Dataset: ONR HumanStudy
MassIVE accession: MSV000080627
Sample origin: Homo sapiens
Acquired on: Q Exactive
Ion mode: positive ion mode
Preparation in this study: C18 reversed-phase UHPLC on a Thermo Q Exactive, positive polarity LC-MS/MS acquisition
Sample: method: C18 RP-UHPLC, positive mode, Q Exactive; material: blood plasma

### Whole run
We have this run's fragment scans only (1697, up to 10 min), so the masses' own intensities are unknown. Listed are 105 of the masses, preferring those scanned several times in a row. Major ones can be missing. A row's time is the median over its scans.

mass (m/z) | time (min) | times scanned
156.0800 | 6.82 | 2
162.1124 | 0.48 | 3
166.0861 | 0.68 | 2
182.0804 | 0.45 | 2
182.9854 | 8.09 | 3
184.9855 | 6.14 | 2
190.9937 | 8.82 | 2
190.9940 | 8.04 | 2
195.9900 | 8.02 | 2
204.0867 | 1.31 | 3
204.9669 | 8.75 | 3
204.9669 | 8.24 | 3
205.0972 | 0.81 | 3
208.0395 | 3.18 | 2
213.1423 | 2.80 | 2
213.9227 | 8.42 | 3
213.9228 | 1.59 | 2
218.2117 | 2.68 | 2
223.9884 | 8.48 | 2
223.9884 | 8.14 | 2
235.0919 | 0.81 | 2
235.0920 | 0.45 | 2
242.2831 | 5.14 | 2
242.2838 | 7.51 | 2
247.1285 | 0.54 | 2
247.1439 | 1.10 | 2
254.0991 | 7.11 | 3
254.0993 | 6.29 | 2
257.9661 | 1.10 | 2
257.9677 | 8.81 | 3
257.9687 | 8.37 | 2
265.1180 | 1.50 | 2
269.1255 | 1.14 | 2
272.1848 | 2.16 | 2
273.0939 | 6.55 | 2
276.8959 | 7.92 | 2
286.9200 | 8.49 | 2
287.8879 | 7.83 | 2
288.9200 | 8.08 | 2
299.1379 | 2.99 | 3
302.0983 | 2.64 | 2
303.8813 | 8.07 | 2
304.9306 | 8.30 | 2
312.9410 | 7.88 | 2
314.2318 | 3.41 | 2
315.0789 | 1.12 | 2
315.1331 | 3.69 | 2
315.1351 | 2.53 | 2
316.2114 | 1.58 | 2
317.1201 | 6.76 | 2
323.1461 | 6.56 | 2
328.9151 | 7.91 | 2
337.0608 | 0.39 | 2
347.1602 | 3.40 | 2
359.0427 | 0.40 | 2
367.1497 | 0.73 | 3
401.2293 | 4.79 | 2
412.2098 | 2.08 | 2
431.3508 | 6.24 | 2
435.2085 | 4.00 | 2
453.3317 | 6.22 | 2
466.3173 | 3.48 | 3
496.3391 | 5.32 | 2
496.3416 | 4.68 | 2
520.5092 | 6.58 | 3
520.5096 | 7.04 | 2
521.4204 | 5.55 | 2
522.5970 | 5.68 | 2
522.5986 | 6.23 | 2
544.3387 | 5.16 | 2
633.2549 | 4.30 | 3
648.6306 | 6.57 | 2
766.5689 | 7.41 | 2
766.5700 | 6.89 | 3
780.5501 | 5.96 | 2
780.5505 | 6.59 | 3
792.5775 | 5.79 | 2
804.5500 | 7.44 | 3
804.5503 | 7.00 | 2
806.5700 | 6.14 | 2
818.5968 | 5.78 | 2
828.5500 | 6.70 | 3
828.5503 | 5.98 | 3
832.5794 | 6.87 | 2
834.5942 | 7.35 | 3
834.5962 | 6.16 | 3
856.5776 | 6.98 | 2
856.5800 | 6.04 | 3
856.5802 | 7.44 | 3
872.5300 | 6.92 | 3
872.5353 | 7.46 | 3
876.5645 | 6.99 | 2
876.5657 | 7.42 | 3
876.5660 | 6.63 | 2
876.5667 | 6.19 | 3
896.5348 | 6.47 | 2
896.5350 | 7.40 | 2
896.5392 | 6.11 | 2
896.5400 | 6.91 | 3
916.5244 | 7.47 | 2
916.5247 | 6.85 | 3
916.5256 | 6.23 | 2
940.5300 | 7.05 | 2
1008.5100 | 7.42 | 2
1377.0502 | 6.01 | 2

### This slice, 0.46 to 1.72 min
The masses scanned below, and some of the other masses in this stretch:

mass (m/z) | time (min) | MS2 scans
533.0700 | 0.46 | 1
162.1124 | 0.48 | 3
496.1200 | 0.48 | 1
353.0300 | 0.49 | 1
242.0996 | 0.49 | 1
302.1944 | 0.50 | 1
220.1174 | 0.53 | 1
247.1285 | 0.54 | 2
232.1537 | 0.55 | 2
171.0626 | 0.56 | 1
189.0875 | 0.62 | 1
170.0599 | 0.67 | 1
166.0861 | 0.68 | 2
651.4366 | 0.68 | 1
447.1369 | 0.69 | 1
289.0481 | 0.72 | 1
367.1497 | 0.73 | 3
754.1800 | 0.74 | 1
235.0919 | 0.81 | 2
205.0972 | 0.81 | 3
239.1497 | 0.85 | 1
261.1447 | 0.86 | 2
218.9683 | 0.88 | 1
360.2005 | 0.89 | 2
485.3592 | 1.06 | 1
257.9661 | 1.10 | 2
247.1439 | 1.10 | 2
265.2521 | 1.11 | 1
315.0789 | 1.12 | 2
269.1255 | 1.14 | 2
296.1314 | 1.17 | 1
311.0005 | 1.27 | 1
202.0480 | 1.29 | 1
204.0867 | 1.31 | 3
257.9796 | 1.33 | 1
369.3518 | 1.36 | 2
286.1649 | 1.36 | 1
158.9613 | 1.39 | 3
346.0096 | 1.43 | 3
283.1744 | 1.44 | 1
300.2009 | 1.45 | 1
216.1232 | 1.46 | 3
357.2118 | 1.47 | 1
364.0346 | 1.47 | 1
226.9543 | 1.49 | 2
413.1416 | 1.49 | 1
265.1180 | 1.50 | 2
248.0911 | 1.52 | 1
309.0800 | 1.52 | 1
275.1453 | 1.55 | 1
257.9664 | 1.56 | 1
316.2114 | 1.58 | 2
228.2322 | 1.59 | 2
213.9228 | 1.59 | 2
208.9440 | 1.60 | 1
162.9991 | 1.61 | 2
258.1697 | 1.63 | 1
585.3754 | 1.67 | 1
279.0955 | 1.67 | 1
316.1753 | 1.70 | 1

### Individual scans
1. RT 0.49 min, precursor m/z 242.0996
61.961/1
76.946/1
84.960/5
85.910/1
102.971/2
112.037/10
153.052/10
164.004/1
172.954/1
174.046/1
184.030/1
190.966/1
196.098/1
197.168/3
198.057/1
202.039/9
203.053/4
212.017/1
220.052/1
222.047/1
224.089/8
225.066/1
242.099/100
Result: Likely pantothenic acid, CC(C)(CO)C(O)C(=O)NCCC(=O)O or a close isomer (C9H17NO5, [M+Na]+).
Annotated peaks: m/z 242.099 precursor | m/z 224.089 C9H15NNaO4+ | m/z 153.052 C6H10NaO3+ | m/z 112.037 C3H7NNaO2+
Structure candidates for C9H17NO5 [M+Na]+, most likely first: pantothenic acid, CC(C)(CO)C(O)C(=O)NCCC(=O)O: 0.45 | not listed: 0.55

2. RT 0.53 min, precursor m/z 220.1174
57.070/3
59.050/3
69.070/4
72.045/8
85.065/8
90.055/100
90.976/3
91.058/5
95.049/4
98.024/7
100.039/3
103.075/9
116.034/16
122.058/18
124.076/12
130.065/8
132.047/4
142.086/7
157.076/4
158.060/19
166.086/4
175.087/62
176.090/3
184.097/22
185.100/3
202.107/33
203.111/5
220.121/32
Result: Appears at about the same time as scan 1, and together they fit one molecule, C9H17NO5, as [M+Na]+ there and [M+H]+ here. [M+H]+ of C9H17NO5, probably pantothenic acid, CC(C)(CO)C(O)C(=O)NCCC(=O)O.
Annotated peaks: m/z 202.107 C9H16NO4+ | m/z 184.097 C9H14NO3+ | m/z 166.086 C9H12NO2+ | m/z 142.086 C7H12NO2+ | m/z 130.065 C9H8N+ | m/z 124.076 C7H10NO+ | m/z 116.034 C4H6NO3+ from *C(=O)NCCC(=O)O | m/z 103.075 C5H11O2+ from *C(O)C(C)(C)CO | m/z 98.024 C4H4NO2+ | m/z 90.055 C3H8NO2+ | m/z 85.065 C5H9O+ | m/z 72.045 C3H6NO+ | m/z 69.070 C5H9+
Structure candidates for C9H17NO5 [M+H]+, most likely first: pantothenic acid, CC(C)(CO)C(O)C(=O)NCCC(=O)O: 0.88 | not listed: 0.12

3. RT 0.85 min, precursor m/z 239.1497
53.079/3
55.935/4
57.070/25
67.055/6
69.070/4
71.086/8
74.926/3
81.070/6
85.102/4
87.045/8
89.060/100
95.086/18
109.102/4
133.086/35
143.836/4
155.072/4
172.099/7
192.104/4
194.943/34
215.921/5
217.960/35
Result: [M+H]+ of C10H22O6, probably pentaethylene glycol, OCCOCCOCCOCCOCCO.
Annotated peaks: m/z 133.086 C6H13O3+ from *CCOCCOCCO | m/z 109.102 C8H13+ | m/z 95.086 C7H11+ | m/z 89.060 C4H9O2+ from *CCOCCO | m/z 87.045 C4H7O2+ | m/z 81.070 C6H9+ | m/z 71.086 C5H11+ | m/z 69.070 C5H9+ | m/z 67.055 C5H7+ | m/z 57.070 C4H9+
Structure candidates for C10H22O6 [M+H]+, most likely first: pentaethylene glycol, OCCOCCOCCOCCOCCO: 0.74 | not listed: 0.26

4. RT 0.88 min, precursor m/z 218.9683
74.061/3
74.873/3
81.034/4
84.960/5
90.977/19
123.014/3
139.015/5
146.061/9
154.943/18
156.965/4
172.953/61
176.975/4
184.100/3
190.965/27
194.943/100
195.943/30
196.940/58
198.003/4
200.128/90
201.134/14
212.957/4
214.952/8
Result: Reads as inorganic or metal-containing ion.

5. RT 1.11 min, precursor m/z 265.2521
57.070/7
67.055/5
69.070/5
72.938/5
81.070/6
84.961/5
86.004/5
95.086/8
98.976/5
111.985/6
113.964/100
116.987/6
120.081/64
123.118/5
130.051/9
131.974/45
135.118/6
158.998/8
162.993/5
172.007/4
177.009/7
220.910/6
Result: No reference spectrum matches. Formula: undetermined. Low-mass fragments fit 95.086 C7H11+, 81.070 C6H9+, 69.070 C5H9+, 67.055 C5H7+, 57.070 C4H9+.

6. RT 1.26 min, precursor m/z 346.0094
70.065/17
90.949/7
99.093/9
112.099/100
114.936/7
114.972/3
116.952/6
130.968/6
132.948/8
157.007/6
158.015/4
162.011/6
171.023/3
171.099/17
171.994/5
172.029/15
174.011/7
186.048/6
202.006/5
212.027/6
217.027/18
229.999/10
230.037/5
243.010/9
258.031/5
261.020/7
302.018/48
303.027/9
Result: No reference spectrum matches. Formula: undetermined. Losses from the precursor: CO2 to 302.018. Low-mass fragments fit 99.093 C5H11N2+, 70.065 C4H8N+.

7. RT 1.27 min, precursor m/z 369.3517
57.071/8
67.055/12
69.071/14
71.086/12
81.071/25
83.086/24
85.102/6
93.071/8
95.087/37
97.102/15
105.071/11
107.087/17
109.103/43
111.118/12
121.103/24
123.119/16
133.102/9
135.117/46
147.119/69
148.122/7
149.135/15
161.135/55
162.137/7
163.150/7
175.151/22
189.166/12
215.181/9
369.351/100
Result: The ion is C27H45+. This scan alone may not settle the call.

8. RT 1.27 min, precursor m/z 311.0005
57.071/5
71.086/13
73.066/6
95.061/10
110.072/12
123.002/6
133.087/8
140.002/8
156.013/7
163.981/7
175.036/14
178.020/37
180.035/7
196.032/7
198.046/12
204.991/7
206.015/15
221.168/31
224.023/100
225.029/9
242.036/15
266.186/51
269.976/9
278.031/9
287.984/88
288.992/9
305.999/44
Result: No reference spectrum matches. Formula: undetermined. Low-mass fragments fit 95.061 C5H7N2+, 73.066 C4H9O+, 71.086 C5H11+, 57.071 C4H9+.

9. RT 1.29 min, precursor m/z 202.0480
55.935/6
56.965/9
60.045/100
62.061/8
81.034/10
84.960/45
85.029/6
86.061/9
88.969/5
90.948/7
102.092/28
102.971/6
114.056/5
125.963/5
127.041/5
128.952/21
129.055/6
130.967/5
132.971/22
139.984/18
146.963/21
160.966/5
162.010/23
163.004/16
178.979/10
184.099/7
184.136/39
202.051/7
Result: The ion is C9H9NNaO3+. Another ion of the same compound would help confirm this. Much of the strong signal is not assigned to this ion.

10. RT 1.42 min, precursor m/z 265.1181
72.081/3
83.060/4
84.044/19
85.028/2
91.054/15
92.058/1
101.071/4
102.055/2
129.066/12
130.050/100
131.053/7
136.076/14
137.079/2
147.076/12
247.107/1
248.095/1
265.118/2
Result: C13H16N2O4, seen as [M+H]+. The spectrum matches Phenylacetylglutamine, NC(=O)CCC(NC(=O)Cc1ccccc1)C(=O)O (MSI level 2).
Annotated peaks: m/z 265.118 precursor | m/z 247.107 C13H15N2O3+ | m/z 147.076 C5H11N2O3+ from *NC(CCC(N)=O)C(=O)O | m/z 136.076 C8H10NO+ from *NC(=O)Cc1ccccc1 | m/z 130.050 C5H8NO3+ from *C(CCC(N)=O)C(=O)O | m/z 129.066 C5H9N2O2+ | m/z 102.055 C4H8NO2+ | m/z 101.071 C4H9N2O+ | m/z 91.054 C7H7+ benzyl/tropylium | m/z 84.044 C4H6NO+ | m/z 83.060 C4H7N2+

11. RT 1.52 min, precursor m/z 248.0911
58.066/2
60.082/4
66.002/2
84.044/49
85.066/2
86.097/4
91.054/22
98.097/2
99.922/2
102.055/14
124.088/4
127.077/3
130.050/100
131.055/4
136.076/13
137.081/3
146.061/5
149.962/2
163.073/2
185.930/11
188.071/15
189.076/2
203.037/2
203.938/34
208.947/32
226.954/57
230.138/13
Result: Ion formula probably C13H14NO4+.
Annotated peaks: m/z 188.071 C11H10NO2+ | m/z 136.076 C8H10NO+ | m/z 130.050 C5H8NO3+ | m/z 102.055 C4H8NO2+ | m/z 91.054 C7H7+ | m/z 84.044 C4H6NO+

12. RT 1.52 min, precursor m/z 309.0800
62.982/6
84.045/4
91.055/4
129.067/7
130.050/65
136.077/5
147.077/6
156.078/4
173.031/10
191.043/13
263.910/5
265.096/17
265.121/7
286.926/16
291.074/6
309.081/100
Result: Appears at about the same time as scan 10, and the two masses fit one molecule, C13H16N2O4, as [M+H]+ there and [M+2Na-H]+ here. From this scan alone: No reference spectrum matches. Formula: undetermined. Low-mass fragments fit 130.050 C5H8NO3+, 91.055 C7H7+, 84.045 C4H6NO+.

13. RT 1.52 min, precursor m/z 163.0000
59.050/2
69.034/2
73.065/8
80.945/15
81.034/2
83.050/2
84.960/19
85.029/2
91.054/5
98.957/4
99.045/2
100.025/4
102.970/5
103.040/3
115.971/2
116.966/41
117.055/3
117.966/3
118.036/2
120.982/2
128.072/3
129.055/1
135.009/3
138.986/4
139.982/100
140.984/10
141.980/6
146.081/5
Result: Reads as inorganic or metal-containing ion.

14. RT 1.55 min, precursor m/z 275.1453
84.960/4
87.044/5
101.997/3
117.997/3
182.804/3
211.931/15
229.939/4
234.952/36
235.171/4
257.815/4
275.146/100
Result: Reads as inorganic or metal-containing ion. This scan alone may not settle the call.

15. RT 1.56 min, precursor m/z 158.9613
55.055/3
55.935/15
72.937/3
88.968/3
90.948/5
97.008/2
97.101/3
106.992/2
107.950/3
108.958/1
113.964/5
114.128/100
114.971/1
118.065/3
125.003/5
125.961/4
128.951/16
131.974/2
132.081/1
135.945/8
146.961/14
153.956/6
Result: Reads as salt cluster ion.

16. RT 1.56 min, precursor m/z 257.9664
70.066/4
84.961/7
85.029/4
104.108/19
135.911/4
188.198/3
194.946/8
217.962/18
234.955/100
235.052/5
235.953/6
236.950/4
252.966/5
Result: Reads as inorganic or metal-containing ion.

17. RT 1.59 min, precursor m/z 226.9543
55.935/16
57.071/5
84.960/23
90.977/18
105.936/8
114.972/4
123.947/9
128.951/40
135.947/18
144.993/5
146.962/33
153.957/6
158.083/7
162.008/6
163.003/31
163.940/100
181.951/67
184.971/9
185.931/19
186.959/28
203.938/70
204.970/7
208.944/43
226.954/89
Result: Reads as salt cluster ion.

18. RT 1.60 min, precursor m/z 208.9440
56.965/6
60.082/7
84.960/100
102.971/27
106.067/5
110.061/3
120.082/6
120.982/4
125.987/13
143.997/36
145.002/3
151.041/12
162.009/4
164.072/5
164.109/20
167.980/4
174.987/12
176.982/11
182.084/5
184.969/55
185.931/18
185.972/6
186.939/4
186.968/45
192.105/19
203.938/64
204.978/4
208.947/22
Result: Reads as inorganic or metal-containing ion.

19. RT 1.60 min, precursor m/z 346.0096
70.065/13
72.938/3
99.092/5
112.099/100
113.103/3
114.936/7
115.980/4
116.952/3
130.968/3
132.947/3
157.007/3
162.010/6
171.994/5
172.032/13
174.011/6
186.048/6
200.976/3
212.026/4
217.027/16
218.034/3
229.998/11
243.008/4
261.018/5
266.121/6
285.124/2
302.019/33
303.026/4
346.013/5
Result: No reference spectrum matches. Formula: undetermined. Losses from the precursor: CO2 to 302.019. Low-mass fragments fit 99.092 C5H11N2+, 70.065 C4H8N+.

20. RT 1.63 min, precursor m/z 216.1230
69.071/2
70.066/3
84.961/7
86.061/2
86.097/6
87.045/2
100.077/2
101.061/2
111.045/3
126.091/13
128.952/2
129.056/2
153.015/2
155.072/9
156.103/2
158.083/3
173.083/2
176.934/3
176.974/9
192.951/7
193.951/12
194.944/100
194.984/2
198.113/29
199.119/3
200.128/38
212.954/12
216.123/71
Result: The ion is C10H18NO4+. This scan alone may not settle the call.

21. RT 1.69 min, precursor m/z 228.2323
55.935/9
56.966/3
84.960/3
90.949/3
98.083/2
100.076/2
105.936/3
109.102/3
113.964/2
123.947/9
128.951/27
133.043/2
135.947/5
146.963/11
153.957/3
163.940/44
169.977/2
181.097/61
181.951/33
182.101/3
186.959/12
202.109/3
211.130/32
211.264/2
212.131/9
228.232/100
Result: Reads as inorganic or metal-containing ion. This scan alone may not settle the call.

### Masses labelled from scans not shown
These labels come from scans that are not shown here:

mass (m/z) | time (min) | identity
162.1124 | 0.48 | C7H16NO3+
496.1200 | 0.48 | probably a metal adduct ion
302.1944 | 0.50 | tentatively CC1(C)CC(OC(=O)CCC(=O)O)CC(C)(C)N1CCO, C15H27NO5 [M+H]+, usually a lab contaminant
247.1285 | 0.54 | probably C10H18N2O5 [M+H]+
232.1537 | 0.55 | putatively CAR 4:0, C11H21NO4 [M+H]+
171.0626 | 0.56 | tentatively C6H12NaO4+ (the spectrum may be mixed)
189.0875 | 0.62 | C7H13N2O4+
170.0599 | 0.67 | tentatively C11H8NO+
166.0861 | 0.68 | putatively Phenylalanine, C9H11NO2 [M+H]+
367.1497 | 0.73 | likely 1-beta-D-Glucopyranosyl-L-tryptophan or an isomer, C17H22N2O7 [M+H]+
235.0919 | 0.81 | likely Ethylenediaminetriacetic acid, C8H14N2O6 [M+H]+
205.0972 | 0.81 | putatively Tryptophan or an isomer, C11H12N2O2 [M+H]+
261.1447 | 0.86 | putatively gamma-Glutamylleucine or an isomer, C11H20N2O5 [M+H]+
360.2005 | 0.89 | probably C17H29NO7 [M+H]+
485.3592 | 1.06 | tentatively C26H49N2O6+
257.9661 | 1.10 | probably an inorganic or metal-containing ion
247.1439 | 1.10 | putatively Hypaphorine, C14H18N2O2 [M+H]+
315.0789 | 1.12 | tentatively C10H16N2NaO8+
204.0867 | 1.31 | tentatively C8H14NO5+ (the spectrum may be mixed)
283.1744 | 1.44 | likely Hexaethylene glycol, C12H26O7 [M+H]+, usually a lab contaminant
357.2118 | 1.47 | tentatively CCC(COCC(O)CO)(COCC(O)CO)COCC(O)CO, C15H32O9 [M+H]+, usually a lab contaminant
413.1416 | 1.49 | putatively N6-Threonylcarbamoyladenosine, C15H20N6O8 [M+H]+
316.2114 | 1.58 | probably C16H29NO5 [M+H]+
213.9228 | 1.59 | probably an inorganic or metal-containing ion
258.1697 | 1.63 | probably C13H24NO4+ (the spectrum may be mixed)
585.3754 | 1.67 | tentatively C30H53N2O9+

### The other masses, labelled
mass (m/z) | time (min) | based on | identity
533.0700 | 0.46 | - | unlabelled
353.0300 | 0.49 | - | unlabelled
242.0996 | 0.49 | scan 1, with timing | probably [M+Na]+ of the molecule that gives 220.1174 (likely pantothenic acid)
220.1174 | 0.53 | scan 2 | likely pantothenic acid, C9H17NO5 [M+H]+
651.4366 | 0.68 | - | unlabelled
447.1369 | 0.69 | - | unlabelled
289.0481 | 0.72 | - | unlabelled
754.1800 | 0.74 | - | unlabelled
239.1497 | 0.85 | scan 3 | likely pentaethylene glycol, C10H22O6 [M+H]+, usually a lab contaminant
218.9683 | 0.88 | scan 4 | probably an inorganic or metal-containing ion
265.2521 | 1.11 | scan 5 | unlabelled
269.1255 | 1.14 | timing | probably [M+Na]+ of the molecule that gives 247.1439 (putatively Hypaphorine)
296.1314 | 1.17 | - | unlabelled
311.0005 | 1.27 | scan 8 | unlabelled
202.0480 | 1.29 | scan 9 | probably C9H9NNaO3+ (the spectrum may be mixed)
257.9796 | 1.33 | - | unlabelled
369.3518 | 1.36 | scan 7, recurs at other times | probably C27H45+ (perhaps background, or a peak's tail)
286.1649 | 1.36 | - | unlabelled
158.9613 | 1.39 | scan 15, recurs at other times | probably a salt cluster ion (perhaps background, or a peak's tail)
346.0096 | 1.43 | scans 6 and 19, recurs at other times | unlabelled (perhaps background, or a peak's tail)
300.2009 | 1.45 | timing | probably [M+NH4]+ of the molecule that gives 283.1744 (likely Hexaethylene glycol), usually a lab contaminant
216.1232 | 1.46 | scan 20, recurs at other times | probably C10H18NO4+ (perhaps background, or a peak's tail)
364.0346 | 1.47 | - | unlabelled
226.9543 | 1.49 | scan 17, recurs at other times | probably a salt cluster ion (perhaps background, or a peak's tail)
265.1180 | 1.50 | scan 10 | putatively Phenylacetylglutamine, C13H16N2O4 [M+H]+
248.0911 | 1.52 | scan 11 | tentatively C13H14NO4+
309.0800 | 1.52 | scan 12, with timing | probably [M+2Na-H]+ of the molecule that gives 265.1180 (putatively Phenylacetylglutamine)
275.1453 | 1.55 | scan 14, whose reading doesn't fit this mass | unlabelled
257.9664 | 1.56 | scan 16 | probably an inorganic or metal-containing ion
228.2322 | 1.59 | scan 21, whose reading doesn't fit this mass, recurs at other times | unlabelled (perhaps background, or a peak's tail)
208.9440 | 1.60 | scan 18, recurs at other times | probably an inorganic or metal-containing ion (perhaps background, or a peak's tail)
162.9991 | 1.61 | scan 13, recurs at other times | probably an inorganic or metal-containing ion (perhaps background, or a peak's tail)
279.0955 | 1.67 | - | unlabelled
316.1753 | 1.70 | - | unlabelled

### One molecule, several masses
- At 0.53 min, 2 masses probably come from one molecule, likely pantothenic acid (C9H17NO5): 220.1174 [M+H]+ and 242.0996 [M+Na]+.
- At 1.10 min, 2 masses probably come from one molecule, putatively Hypaphorine (C14H18N2O2): 247.1439 [M+H]+ and 269.1255 [M+Na]+.
- At 1.44 min, 2 masses probably come from one molecule, likely Hexaethylene glycol (C12H26O7), usually a lab contaminant: 283.1744 [M+H]+ and 300.2009 [M+NH4]+.
- At 1.50 min, 2 masses probably come from one molecule, putatively Phenylacetylglutamine (C13H16N2O4): 265.1180 [M+H]+ and 309.0800 [M+2Na-H]+.